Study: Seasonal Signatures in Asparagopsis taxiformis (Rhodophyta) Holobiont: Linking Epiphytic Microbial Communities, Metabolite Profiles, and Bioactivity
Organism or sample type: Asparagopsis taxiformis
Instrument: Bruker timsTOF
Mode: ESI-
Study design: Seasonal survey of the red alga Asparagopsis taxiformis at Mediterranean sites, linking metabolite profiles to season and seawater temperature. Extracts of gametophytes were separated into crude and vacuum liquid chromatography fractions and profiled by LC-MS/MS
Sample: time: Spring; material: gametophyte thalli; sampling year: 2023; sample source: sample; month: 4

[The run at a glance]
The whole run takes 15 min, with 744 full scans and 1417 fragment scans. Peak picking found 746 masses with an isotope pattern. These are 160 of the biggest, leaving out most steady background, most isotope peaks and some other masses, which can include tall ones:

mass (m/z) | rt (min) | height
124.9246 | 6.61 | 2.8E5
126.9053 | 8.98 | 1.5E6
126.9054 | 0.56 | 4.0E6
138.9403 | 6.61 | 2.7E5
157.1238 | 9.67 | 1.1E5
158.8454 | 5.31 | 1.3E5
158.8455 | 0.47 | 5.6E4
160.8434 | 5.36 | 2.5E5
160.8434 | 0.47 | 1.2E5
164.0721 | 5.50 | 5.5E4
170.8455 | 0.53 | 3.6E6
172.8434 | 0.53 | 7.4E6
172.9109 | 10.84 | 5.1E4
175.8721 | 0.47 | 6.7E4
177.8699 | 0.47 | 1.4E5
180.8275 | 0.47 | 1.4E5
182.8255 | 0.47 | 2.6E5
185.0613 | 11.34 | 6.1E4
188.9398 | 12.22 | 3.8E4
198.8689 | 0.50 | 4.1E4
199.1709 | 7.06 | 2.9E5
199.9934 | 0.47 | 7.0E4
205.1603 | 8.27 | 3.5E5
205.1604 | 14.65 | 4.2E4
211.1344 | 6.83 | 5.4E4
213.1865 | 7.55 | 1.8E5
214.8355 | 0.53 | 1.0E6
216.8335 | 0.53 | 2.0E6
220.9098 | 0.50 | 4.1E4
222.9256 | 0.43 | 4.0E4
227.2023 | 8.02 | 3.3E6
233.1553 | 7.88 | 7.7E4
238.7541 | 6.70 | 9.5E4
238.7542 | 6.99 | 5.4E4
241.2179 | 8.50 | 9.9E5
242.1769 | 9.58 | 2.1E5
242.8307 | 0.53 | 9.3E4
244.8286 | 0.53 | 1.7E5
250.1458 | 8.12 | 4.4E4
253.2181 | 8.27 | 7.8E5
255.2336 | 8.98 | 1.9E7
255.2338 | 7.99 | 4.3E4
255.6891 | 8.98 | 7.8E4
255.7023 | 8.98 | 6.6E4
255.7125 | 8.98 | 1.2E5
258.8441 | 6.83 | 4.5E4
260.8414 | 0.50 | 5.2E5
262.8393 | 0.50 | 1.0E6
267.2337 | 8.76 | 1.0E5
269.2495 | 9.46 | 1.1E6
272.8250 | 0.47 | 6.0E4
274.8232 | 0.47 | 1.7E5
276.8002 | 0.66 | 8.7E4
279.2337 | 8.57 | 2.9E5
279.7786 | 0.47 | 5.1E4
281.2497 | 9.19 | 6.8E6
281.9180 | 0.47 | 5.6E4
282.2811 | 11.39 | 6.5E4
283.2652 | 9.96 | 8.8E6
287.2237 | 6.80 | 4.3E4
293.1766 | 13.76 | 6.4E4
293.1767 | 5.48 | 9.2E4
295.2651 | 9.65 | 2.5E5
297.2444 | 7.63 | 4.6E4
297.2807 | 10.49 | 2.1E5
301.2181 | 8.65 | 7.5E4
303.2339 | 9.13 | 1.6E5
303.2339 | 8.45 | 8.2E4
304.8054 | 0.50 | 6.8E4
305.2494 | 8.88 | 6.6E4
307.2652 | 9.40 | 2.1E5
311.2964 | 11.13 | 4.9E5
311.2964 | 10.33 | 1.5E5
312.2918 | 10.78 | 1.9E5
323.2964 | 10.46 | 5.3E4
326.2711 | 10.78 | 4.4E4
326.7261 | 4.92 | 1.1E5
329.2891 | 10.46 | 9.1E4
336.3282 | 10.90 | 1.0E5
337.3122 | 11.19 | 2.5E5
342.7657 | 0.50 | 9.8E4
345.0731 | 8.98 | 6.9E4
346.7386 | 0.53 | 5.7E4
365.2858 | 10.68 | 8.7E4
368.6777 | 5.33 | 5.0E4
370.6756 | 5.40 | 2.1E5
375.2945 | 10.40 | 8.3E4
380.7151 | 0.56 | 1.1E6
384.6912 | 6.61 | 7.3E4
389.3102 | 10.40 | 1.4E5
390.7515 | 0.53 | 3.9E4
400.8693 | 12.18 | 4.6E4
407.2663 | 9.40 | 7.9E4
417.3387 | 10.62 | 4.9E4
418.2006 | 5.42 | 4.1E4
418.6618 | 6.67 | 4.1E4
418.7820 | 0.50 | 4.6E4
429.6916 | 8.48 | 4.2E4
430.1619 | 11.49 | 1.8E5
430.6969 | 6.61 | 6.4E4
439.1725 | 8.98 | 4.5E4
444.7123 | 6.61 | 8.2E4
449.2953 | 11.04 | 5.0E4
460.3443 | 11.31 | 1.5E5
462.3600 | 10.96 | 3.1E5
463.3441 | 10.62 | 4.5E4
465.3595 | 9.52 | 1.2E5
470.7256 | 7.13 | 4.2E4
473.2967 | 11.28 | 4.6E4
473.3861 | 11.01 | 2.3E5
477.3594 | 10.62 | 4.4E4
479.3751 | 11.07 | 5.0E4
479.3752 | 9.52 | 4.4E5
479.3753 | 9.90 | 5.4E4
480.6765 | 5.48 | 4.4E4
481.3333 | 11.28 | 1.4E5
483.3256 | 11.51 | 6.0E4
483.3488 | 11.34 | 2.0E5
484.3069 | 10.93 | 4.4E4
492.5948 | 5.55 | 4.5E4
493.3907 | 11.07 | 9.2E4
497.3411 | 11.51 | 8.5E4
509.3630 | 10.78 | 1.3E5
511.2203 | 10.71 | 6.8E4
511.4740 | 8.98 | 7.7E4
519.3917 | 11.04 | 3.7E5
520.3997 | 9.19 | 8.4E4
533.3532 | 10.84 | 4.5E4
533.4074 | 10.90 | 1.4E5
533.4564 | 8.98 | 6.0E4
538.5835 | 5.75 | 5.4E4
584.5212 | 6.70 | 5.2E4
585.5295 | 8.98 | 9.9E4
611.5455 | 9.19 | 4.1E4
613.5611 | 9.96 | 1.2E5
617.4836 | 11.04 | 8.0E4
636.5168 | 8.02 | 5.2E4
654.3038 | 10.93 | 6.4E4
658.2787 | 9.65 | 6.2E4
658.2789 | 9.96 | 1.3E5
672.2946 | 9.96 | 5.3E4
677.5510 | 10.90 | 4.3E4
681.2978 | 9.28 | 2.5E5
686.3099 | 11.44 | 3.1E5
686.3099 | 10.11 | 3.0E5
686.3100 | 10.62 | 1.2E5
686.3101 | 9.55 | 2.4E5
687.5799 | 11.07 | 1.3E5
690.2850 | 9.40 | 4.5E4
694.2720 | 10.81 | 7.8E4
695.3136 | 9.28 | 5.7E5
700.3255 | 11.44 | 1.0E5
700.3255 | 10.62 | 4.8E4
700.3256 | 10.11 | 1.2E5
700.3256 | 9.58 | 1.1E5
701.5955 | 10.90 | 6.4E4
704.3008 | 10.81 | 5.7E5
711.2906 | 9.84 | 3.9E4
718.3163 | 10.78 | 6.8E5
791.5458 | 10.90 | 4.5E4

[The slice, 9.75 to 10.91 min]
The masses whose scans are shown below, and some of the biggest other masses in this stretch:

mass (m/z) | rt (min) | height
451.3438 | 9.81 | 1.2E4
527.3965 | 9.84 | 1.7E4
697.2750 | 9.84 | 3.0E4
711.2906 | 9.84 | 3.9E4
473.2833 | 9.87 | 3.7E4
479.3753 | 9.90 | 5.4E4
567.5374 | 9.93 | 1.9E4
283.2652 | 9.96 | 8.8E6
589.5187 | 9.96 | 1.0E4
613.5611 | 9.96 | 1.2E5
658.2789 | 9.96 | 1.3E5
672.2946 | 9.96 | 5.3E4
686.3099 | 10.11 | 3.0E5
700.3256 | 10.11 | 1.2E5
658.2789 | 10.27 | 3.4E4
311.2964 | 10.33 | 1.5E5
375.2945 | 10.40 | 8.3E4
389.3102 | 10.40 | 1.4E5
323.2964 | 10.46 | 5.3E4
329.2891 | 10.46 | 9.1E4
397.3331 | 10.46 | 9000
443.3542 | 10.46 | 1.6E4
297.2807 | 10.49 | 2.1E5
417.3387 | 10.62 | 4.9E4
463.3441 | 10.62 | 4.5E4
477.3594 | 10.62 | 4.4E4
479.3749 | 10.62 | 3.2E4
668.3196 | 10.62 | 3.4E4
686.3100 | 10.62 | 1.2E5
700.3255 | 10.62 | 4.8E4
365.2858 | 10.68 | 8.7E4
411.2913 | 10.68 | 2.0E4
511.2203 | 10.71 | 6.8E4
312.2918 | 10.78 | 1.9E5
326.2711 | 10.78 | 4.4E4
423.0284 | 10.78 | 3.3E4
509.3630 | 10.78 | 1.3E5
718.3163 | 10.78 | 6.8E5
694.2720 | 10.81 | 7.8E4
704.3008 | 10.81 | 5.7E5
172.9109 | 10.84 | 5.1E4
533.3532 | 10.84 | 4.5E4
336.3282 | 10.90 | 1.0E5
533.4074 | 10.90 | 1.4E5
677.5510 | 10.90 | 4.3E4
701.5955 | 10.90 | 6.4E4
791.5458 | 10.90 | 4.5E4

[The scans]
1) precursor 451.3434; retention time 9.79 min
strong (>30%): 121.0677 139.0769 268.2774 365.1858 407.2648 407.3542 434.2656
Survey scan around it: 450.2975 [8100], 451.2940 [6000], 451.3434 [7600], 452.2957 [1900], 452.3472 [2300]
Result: Best ion formula, uncertain: C27H47O5-. Much of the strong signal is not assigned to this ion.

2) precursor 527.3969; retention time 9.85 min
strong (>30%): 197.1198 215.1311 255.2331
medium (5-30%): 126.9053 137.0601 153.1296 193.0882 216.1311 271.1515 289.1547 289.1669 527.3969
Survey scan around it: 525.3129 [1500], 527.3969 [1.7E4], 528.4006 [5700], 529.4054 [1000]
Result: Composition C30H55O7-; not identified further. A better scan would help confirm this.

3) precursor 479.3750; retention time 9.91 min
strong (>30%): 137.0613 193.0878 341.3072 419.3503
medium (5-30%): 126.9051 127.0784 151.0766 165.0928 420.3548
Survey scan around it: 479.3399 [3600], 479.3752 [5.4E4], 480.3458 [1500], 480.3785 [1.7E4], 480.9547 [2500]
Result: Best ion formula, uncertain: C29H51O5-. Confidence 0.81.
Peak assignments: 341.3072 C21H41O3-; 193.0878 C11H13O3-; 165.0928 C10H13O2-; 151.0766 C9H11O2-; 137.0613 C8H9O2-

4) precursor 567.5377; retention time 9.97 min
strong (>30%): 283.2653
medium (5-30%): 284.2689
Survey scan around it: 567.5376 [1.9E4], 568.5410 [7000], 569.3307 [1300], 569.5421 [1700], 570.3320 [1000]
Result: Composition C36H71O4-; not identified further. Confidence 1.00.
Peak assignments: 283.2653 C18H35O2-

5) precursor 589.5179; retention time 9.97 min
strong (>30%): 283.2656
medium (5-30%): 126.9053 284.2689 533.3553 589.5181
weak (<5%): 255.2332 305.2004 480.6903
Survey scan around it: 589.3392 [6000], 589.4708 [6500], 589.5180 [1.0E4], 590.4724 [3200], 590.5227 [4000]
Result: Composition C36H70NaO4-; not identified further. Another ion of the same compound would help confirm this. The spectrum may be mixed.

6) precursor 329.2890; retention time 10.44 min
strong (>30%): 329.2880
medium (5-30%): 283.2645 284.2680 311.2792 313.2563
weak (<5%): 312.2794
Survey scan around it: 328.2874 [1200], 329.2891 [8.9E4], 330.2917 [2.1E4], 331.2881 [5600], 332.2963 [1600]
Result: Best ion formula, uncertain: C20H41OS-. A better scan would help confirm this.

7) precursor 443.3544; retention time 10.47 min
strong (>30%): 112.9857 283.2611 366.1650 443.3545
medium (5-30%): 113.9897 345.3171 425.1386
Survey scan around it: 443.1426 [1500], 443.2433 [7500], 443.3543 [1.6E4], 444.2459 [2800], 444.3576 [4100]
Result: Composition C29H47O3-; not identified further. A better scan would help confirm this. Much of the strong signal is not assigned to this ion.

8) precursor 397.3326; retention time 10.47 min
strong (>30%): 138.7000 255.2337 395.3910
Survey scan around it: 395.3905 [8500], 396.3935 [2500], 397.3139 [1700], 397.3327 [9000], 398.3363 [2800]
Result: Likely formula C24H46O4 ([M-H]-, ion C24H45O4-). Confidence 0.82. Likely class: Fatty Acyls. A better scan would help confirm this.
Possible structures for C24H46O4 [M-H]- (probability): 6-(2-methylheptadecan-9-yloxy)-6-oxohexanoic acid, CCCCCCCCC(CCCCCCC(C)C)OC(=O)CCCCC(=O)O 10%; 6-(2,15-dimethylhexadecan-8-yloxy)-6-oxohexanoic acid, CC(C)CCCCCCC(CCCCCC(C)C)OC(=O)CCCCC(=O)O 8%; 6-octadecan-9-yloxy-6-oxohexanoic acid, CCCCCCCCCC(CCCCCCCC)OC(=O)CCCCC(=O)O 7%; 6-(2-methylheptadecan-7-yloxy)-6-oxohexanoic acid, CCCCCCCCCCC(CCCCC(C)C)OC(=O)CCCCC(=O)O 6%; 6-octadecan-5-yloxy-6-oxohexanoic acid, CCCCCCCCCCCCCC(CCCC)OC(=O)CCCCC(=O)O 6%; something else 63%
Peak assignments: 255.2337 C16H31O2-

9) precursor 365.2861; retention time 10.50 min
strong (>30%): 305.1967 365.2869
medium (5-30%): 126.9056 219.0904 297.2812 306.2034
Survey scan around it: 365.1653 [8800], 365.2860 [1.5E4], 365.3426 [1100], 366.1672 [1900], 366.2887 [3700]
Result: Best ion formula, uncertain: C26H37O-. Another ion of the same compound would help confirm this. Much of the strong signal is not assigned to this ion.

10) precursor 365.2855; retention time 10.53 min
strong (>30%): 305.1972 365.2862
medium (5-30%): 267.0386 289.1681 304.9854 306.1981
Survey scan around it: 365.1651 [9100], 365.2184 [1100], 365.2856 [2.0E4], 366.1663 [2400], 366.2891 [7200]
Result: Best ion formula, uncertain: C26H37O-. Another ion of the same compound would help confirm this.

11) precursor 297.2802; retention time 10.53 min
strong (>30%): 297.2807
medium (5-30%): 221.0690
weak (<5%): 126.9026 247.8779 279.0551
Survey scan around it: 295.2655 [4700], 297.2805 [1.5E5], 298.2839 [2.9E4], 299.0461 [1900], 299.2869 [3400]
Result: Best ion formula, uncertain: C19H37O2-.

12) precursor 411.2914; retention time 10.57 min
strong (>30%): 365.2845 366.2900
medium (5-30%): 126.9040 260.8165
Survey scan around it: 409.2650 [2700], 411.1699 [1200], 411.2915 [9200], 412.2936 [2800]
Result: Composition C27H39O3-; not identified further. Confidence 0.92. Likely class: Steroids and steroid derivatives.
Peak assignments: 365.2845 C26H37O-

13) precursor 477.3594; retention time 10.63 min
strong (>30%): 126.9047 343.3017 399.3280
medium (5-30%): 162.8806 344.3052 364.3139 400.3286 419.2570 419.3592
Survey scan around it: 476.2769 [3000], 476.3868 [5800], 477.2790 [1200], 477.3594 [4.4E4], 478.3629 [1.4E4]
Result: Best ion formula, uncertain: C29H49O5-. Another ion of the same compound would help confirm this. Confidence 0.76.
Peak assignments: 399.3280 C27H43O2-; 364.3139 C27H40-•; 343.3017 C24H39O-

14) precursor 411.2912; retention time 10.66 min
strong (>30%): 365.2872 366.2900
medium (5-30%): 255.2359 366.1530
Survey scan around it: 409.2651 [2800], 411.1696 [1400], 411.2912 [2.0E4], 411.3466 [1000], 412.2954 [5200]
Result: Composition C27H39O3-; not identified further. A better scan would help confirm this.

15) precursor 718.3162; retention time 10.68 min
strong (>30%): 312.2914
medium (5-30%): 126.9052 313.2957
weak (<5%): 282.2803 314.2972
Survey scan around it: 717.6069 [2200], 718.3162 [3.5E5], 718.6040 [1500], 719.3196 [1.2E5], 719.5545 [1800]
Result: Formula only (level 4): C37H43F2N7O6, [M-H]-.

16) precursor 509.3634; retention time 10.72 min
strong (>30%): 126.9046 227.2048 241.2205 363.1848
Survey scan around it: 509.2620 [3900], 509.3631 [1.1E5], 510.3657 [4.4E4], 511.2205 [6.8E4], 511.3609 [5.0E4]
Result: Best ion formula, uncertain: C33H49O4-. A better scan would help confirm this. Much of the strong signal is not assigned to this ion.

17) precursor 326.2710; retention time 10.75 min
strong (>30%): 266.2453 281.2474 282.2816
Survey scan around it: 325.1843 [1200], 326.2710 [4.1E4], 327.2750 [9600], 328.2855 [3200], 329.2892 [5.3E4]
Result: Composition C19H36NO3-; not identified further.

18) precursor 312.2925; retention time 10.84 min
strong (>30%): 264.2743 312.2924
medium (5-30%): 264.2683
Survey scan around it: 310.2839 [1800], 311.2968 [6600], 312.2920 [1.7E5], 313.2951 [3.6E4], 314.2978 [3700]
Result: Composition C19H38NO2-; not identified further. A better scan would help confirm this.

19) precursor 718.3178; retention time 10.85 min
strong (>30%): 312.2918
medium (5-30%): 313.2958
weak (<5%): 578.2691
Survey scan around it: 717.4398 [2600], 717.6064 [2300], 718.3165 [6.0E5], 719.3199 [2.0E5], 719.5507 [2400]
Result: Level 4: C37H43F2N7O6 | [M-H]-.

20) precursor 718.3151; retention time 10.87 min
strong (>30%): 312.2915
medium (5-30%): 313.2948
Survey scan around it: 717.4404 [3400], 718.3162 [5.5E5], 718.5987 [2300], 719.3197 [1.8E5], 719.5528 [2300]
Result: Best formula C37H43F2N7O6 as [M-H]-; not identified further.

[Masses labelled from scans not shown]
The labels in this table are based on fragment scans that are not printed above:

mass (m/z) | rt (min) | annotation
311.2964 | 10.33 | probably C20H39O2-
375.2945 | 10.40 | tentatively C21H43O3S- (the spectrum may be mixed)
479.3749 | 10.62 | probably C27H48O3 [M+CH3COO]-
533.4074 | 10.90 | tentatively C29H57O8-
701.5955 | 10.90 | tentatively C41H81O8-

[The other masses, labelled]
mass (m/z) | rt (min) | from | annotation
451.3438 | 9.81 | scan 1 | tentatively C27H47O5- (the spectrum may be mixed)
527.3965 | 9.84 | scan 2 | probably C30H55O7-
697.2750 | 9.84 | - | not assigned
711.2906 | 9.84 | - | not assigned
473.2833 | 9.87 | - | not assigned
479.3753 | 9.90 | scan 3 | tentatively C29H51O5-
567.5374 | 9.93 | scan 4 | C36H71O4-
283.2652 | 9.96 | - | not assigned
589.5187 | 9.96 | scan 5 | probably C36H70NaO4- (the spectrum may be mixed)
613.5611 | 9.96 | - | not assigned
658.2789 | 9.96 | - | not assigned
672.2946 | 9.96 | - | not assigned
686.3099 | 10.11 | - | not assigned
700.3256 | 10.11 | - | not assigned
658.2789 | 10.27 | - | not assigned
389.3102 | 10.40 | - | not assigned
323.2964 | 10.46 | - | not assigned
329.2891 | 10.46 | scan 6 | tentatively C20H41OS-
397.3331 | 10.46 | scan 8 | probably C24H46O4 [M-H]-
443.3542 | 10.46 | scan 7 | probably C29H47O3- (the spectrum may be mixed)
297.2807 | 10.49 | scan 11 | tentatively C19H37O2-
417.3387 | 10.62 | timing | probably [M-H]- of the molecule that gives 477.3594 (tentatively C27H46O3)
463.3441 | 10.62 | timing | probably [M+HCOO]- of the molecule that gives 477.3594 (tentatively C27H46O3)
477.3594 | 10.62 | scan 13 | tentatively C29H49O5-, which with 417.3387 and 463.3441 fits [M+CH3COO]- of C27H46O3
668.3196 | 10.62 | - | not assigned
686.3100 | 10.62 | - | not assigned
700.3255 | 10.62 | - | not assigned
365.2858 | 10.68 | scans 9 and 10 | tentatively C26H37O- (the spectrum may be mixed)
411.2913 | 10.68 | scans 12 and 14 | C27H39O3-
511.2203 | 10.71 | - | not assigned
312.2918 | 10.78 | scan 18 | probably C19H38NO2-
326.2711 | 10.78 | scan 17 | probably C19H36NO3-
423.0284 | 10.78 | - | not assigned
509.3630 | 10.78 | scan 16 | tentatively C33H49O4- (the spectrum may be mixed)
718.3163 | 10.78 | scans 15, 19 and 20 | probably C37H43F2N7O6 [M-H]-
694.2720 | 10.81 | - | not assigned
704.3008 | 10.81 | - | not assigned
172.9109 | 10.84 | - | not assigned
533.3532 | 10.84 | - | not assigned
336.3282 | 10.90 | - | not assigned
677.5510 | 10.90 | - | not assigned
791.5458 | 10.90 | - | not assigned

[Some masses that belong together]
- At 10.62 min, 3 masses probably come from one molecule, C27H46O3: 477.3594 [M+CH3COO]-, 417.3387 [M-H]- and 463.3441 [M+HCOO]-.